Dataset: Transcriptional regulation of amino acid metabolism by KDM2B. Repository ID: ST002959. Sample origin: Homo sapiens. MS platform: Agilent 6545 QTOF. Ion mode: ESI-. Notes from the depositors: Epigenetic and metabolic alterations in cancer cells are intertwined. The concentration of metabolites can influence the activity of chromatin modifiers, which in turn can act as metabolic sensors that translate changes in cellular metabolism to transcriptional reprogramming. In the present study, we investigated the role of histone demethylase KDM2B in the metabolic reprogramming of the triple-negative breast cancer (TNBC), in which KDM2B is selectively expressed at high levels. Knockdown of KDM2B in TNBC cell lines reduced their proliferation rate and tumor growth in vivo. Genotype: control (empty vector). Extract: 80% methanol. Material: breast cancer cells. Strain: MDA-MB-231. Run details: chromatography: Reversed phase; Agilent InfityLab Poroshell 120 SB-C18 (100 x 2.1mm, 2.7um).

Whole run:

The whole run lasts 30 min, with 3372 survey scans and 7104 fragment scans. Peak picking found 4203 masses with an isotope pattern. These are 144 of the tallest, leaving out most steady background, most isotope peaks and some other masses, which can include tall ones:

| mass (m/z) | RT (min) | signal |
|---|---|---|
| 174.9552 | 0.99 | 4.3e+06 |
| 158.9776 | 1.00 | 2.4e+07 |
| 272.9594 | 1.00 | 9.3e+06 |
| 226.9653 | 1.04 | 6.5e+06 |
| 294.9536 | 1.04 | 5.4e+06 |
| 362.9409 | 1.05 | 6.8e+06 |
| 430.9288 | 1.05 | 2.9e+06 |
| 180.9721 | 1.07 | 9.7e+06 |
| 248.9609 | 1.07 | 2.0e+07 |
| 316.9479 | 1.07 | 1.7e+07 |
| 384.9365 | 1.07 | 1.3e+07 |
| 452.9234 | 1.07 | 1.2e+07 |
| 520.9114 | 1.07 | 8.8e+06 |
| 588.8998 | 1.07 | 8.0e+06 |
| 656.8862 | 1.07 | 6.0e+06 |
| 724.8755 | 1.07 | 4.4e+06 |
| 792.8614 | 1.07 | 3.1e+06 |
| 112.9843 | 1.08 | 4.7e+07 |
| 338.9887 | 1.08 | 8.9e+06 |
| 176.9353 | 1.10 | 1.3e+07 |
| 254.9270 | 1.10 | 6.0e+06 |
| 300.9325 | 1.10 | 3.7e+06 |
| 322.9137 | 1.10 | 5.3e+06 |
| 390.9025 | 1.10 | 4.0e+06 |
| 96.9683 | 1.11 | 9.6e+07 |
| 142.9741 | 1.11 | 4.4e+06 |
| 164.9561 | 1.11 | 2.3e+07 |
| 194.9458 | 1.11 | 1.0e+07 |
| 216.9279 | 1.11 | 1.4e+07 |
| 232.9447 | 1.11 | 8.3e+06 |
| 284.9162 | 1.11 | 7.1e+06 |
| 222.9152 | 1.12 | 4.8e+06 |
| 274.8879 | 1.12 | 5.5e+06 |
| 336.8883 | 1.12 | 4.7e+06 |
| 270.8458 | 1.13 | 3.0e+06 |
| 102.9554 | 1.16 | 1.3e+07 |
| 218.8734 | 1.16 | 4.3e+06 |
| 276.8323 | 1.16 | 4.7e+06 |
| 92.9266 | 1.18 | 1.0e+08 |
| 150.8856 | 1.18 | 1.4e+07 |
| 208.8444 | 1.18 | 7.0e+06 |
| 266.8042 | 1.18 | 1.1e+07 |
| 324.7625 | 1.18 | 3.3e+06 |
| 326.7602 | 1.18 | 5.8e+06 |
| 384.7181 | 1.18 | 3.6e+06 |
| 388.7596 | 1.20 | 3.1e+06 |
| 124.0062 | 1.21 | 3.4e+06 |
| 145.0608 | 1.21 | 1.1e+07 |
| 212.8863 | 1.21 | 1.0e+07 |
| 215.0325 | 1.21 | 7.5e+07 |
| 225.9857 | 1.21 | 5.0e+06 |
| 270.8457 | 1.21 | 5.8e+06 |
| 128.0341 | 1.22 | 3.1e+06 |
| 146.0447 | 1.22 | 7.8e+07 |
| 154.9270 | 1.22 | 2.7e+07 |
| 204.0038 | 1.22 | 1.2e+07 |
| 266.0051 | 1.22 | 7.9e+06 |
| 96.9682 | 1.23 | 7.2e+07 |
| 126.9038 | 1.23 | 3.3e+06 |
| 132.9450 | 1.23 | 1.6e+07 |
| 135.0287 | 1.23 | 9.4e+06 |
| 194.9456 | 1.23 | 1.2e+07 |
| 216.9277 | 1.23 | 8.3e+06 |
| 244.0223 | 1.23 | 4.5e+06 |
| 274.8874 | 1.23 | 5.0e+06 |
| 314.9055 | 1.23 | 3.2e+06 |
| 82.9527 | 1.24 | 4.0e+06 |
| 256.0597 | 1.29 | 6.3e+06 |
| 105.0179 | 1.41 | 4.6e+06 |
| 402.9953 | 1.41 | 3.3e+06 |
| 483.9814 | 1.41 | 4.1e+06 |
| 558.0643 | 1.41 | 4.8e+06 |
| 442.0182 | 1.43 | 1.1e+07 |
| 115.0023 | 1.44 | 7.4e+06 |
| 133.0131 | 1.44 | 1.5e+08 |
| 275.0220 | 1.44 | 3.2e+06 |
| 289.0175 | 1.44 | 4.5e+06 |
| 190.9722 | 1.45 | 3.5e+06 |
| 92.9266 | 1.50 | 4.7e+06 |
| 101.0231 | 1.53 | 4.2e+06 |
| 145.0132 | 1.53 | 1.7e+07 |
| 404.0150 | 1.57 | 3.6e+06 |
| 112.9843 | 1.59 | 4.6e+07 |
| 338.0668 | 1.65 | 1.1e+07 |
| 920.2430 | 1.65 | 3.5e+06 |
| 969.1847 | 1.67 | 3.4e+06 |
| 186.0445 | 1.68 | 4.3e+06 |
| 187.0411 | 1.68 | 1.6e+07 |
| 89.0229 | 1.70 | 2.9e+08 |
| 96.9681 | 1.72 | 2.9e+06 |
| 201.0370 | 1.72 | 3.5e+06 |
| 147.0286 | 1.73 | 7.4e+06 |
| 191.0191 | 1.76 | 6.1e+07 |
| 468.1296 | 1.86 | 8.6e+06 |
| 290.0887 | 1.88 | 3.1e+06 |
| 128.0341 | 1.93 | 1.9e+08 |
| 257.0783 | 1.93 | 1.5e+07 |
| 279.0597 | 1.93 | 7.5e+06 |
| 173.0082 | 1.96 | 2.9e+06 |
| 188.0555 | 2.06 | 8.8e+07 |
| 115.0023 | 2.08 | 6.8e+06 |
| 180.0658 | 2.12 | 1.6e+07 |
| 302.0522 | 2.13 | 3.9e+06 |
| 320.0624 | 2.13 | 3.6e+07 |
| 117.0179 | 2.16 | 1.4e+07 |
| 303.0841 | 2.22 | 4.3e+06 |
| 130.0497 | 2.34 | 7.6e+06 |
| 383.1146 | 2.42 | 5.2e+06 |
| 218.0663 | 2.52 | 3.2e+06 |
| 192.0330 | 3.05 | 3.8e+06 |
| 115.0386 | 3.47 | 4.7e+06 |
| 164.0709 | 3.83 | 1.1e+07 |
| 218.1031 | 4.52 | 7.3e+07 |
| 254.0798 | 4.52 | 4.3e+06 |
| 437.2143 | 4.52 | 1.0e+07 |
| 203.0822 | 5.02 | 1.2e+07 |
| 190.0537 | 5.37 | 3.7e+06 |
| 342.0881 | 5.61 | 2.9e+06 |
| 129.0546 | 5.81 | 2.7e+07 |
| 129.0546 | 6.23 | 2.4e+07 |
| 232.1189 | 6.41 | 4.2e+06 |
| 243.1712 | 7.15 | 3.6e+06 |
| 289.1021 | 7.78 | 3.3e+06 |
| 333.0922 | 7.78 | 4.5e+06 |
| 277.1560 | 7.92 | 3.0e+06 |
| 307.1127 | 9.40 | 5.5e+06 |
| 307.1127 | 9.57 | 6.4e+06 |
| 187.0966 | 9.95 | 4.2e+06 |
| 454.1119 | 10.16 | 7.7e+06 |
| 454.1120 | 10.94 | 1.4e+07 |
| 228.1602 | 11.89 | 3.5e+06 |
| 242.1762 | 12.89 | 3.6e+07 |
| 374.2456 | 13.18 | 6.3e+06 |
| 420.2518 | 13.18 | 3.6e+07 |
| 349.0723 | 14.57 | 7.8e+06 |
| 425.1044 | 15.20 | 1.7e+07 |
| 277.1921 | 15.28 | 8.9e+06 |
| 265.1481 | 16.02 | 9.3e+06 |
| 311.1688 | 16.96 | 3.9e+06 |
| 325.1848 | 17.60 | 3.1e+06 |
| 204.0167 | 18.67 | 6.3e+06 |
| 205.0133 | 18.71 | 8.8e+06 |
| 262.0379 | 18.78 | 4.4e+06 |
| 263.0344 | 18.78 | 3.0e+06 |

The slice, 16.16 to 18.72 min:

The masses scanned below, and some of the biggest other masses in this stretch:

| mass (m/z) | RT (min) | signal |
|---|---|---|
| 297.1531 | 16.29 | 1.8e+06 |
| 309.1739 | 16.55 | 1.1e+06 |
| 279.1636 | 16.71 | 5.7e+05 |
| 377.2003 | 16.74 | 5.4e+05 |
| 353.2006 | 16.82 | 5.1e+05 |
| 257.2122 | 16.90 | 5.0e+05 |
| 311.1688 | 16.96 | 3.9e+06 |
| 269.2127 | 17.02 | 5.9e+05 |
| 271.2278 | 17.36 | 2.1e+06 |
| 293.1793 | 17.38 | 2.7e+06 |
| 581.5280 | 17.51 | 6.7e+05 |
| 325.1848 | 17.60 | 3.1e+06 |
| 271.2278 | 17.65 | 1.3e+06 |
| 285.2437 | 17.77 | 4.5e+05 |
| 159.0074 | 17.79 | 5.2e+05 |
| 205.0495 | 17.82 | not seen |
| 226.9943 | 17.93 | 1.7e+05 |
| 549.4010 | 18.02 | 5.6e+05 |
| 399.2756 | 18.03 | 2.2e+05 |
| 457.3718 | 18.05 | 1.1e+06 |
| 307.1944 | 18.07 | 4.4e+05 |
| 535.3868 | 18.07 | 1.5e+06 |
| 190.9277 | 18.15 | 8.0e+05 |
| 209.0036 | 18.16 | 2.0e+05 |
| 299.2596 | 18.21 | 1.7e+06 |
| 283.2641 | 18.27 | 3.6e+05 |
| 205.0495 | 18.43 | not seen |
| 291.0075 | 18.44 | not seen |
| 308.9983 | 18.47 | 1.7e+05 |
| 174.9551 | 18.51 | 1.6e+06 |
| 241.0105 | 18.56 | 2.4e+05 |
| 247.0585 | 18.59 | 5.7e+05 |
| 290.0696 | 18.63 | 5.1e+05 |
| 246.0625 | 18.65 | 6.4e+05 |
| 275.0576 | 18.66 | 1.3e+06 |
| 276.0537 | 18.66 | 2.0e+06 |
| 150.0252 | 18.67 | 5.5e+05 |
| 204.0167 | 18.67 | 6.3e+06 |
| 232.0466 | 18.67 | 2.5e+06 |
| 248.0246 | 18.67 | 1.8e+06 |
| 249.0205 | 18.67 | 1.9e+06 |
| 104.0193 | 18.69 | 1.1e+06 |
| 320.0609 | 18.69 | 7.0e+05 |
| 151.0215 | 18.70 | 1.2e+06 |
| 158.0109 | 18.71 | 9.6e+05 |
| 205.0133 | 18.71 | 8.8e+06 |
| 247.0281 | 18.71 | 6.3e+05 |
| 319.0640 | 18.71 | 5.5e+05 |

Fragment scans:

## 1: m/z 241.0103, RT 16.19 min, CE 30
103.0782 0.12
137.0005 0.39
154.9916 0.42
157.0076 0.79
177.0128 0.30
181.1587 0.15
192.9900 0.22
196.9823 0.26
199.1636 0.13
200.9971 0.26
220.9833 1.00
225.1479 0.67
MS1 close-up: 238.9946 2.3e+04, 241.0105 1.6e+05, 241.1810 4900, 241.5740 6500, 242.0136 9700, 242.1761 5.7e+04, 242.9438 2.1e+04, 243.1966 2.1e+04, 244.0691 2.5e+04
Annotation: Best ion formula, uncertain: C6H4F7O2-.

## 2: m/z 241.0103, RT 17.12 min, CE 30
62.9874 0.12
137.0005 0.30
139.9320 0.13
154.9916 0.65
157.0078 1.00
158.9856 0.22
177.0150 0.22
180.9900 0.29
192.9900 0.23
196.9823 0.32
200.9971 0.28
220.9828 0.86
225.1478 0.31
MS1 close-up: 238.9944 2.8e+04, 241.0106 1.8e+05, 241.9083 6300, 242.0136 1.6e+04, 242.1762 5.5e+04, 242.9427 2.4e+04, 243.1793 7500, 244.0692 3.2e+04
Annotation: Best ion formula, uncertain: C6H4F7O2-.
Peak assignments:
62.9874 CFO2-
137.0005 C5HF4-
157.0078 C5H2F5-
158.9856 C4F5O-
196.9823 C4F7O-

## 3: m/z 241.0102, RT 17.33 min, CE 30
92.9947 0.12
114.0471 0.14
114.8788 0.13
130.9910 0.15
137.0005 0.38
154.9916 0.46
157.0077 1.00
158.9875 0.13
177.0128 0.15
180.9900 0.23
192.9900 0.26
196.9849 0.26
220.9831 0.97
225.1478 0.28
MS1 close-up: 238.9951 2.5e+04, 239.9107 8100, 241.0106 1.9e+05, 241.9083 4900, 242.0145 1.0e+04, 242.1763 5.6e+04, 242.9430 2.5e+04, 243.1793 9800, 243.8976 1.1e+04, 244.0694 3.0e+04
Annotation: Best ion formula, uncertain: C6H4F7O2-.

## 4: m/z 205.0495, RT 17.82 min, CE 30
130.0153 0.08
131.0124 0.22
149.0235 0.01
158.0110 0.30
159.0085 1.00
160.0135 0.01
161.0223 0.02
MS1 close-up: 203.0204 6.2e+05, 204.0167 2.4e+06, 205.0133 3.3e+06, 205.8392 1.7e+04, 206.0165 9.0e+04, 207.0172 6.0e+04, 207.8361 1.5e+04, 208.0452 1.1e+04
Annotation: Formula candidates: C5H10N4O3P-, score 0.08.

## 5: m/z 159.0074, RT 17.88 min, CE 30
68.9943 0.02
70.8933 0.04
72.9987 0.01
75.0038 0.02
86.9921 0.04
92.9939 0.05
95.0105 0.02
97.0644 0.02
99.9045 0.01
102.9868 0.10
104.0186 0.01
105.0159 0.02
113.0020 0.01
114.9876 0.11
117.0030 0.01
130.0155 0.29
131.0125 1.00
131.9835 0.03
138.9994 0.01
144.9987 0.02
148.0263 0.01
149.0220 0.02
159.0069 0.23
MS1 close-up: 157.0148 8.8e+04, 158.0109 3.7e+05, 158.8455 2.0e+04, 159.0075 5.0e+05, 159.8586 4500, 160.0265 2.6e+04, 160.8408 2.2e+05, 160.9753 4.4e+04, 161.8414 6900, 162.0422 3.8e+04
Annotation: Ion C9H3O3-, likely [M-H]- of C9H4O3; structure open.

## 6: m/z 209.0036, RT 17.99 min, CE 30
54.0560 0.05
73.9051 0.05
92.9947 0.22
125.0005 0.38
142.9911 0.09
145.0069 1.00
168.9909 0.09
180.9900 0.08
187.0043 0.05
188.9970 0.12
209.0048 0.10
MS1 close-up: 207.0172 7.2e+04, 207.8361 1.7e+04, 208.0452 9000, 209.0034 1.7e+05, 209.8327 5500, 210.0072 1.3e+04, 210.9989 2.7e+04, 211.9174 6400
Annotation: Best ion formula, uncertain: C5H3F6O2-.
Peak assignments:
92.9947 C3F3-
125.0005 C4HF4-
142.9911 C4F5-
145.0069 C4H2F5-
188.9970 C5H2F5O2-
209.0048 C5H3F6O2- (precursor)
Candidates for C5H4F6O2 [M-H]-, with the chance of each:
4,4,4-trifluoro-3-(trifluoromethyl)butanoic acid, O=C(O)CC(C(F)(F)F)C(F)(F)F, p=0.13
2,2,4,4,5,5-hexafluoropentanoic acid, O=C(O)C(F)(F)CC(F)(F)C(F)F, p=0.04
none of these, p=0.83

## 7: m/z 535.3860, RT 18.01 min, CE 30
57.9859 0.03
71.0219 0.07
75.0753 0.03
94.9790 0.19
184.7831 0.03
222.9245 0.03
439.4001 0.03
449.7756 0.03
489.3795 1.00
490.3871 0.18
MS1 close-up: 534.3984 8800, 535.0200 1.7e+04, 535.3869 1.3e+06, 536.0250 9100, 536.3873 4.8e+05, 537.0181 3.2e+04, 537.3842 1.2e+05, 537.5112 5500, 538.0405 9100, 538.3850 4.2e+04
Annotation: Formula candidates: C29H51N4O5-, score 0.15.

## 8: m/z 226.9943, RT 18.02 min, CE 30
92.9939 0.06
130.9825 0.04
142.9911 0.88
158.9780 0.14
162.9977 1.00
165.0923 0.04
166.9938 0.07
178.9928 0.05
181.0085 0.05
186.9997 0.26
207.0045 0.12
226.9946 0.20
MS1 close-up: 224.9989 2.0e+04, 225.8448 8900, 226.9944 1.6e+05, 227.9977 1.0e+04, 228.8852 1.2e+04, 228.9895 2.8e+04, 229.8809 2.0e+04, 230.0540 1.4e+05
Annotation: Best ion formula, uncertain: C5H2F7O2-. This spectrum alone may not be enough to confirm it.
Peak assignments:
142.9911 C4F5-
162.9977 C4HF6-
178.9928 C4HF6O-
226.9946 C5H2F7O2- (precursor)
Candidates for C5H3F7O2 [M-H]-, with the chance of each:
3,3,4,4,5,5,5-heptafluoropentanoic acid, O=C(O)CC(F)(F)C(F)(F)C(F)(F)F, p=0.30
3,4,4,4-tetrafluoro-3-(trifluoromethyl)butanoic acid, O=C(O)CC(F)(C(F)(F)F)C(F)(F)F, p=0.03
none of these, p=0.67

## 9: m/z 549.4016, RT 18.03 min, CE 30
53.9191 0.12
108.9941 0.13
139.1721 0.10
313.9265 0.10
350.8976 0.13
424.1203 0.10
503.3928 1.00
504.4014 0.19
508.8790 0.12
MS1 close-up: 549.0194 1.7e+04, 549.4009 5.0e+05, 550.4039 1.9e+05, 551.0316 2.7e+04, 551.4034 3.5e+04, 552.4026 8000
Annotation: Precursor loses CH2O2 to 503.3928. Formula candidates: C29H57O9-, score 0.37.

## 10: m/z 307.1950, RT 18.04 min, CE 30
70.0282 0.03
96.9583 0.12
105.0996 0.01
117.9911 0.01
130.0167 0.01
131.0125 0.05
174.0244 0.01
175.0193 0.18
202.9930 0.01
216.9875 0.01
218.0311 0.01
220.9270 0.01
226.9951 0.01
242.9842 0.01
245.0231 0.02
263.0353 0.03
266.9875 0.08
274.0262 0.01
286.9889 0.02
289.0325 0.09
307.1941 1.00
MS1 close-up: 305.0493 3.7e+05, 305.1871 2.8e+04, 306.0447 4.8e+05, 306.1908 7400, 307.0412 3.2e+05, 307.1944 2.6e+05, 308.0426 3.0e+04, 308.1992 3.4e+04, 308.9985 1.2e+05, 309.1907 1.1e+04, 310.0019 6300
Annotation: Ion C15H31O4S-, likely [M-H]- of C15H32O4S; structure open. The spectrum may be mixed.

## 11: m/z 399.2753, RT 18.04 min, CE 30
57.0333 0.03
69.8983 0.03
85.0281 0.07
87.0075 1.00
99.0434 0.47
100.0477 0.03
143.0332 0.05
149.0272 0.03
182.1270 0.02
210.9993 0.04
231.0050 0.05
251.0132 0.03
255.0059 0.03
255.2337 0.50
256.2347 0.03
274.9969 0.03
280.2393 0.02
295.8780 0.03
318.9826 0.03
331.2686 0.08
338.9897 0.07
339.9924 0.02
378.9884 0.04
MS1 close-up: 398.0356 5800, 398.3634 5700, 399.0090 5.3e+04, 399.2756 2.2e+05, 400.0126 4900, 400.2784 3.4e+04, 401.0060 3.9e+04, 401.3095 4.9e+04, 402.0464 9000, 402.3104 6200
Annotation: Not annotated.

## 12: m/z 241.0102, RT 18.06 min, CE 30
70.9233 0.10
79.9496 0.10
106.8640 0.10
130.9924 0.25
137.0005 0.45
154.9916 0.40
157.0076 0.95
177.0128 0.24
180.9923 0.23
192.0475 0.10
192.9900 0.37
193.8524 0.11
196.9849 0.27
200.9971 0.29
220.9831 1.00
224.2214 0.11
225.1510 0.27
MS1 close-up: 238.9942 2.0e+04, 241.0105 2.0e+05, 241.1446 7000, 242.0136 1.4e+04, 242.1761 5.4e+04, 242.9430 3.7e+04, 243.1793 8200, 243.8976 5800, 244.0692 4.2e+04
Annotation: Best ion formula, uncertain: C6H4F7O2-.

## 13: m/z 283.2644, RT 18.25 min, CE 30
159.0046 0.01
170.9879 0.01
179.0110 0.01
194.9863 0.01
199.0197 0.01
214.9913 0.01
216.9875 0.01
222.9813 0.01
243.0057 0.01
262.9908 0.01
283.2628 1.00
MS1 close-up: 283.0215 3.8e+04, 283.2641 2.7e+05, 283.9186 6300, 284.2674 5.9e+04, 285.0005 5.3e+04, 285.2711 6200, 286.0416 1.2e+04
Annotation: Ion formula C18H35O2-; adduct and structure open.

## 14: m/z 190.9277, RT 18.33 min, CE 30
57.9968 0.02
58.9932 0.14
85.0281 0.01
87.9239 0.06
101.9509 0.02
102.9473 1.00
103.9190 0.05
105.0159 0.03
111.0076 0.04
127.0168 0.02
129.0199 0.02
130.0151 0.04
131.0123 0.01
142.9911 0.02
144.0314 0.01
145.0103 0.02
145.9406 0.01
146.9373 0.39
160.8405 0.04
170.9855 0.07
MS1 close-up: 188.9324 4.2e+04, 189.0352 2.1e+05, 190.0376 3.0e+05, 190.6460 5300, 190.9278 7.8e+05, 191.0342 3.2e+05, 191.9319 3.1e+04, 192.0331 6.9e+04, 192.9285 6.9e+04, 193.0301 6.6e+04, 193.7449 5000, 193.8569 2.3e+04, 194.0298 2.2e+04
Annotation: Likely inorganic or metal-containing ion.

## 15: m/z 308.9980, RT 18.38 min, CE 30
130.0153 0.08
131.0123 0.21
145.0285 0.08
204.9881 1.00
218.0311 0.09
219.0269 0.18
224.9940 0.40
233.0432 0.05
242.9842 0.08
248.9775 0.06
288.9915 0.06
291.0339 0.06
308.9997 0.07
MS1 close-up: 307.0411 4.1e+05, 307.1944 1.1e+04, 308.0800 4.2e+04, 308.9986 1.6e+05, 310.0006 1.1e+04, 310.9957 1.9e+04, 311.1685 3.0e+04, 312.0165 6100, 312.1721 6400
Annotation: Best ion formula, uncertain: C7H5F7NaO4-. This ion alone may not settle the call.
Peak assignments:
131.0123 C3H5FNaO3-
224.9940 C6H3F5NaO2-
242.9842 C6H2F6NaO2-
248.9775 C7F7O2-

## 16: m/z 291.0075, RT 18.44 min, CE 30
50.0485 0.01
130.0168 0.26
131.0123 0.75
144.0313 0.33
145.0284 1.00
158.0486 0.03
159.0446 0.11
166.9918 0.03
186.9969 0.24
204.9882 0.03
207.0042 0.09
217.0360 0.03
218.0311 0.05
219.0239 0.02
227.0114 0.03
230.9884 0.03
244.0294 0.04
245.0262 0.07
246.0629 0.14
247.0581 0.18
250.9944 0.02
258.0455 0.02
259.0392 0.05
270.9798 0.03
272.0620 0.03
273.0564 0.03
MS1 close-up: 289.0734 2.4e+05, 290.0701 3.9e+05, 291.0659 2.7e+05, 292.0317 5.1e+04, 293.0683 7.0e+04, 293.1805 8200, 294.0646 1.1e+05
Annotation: Formula candidates: C12H7N2O5S-, score 0.17.

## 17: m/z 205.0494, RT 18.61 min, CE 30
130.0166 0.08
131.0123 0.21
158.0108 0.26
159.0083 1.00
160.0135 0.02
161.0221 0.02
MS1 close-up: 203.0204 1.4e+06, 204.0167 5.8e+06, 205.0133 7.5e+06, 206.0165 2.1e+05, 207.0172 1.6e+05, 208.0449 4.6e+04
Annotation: Formula candidates: C5H10N4O3P-, score 0.10.

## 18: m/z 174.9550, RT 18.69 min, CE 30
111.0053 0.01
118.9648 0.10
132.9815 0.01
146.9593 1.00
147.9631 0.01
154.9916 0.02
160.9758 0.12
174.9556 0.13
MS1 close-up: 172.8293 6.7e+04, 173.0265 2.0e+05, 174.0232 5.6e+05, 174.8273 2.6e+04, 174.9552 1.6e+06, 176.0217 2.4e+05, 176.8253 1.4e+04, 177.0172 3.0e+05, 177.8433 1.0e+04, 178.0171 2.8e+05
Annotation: Probably not a sample metabolite as such: calcium adduct ion, CaC3H3O6-. This scan alone may not settle the call.

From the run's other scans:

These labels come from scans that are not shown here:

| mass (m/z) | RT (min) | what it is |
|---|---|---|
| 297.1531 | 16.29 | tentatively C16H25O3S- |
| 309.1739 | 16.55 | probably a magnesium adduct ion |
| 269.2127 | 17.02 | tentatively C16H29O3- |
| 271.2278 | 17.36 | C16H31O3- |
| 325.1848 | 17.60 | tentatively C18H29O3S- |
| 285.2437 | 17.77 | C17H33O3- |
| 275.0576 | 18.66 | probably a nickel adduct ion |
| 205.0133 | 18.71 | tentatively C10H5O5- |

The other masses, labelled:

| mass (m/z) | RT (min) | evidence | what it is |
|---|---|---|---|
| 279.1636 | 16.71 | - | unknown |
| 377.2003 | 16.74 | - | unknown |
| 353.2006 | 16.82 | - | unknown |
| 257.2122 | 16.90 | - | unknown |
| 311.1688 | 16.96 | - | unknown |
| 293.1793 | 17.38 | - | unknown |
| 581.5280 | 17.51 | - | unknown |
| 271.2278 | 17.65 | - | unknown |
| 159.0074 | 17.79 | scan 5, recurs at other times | probably C9H4O3 [M-H]- (perhaps background, or a peak's tail) |
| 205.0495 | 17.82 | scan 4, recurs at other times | unknown (perhaps background, or a peak's tail) |
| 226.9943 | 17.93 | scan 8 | tentatively C5H2F7O2- |
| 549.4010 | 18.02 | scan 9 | unknown |
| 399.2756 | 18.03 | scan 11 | unknown |
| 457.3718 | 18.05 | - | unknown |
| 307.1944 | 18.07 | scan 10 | probably C15H32O4S [M-H]- (the spectrum may be mixed) |
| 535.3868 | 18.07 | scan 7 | unknown |
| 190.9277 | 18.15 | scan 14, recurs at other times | probably an inorganic or metal-containing ion (perhaps background, or a peak's tail) |
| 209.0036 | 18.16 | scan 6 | tentatively C5H3F6O2- |
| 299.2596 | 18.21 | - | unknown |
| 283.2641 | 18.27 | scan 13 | probably C18H35O2- |
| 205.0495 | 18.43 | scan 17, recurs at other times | unknown (perhaps background, or a peak's tail) |
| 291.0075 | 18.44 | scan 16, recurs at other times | unknown (perhaps background, or a peak's tail) |
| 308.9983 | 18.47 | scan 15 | tentatively C7H5F7NaO4- |
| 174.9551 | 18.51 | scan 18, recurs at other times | probably a calcium adduct ion (perhaps background, or a peak's tail) |
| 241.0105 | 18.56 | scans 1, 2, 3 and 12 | tentatively C6H4F7O2- |
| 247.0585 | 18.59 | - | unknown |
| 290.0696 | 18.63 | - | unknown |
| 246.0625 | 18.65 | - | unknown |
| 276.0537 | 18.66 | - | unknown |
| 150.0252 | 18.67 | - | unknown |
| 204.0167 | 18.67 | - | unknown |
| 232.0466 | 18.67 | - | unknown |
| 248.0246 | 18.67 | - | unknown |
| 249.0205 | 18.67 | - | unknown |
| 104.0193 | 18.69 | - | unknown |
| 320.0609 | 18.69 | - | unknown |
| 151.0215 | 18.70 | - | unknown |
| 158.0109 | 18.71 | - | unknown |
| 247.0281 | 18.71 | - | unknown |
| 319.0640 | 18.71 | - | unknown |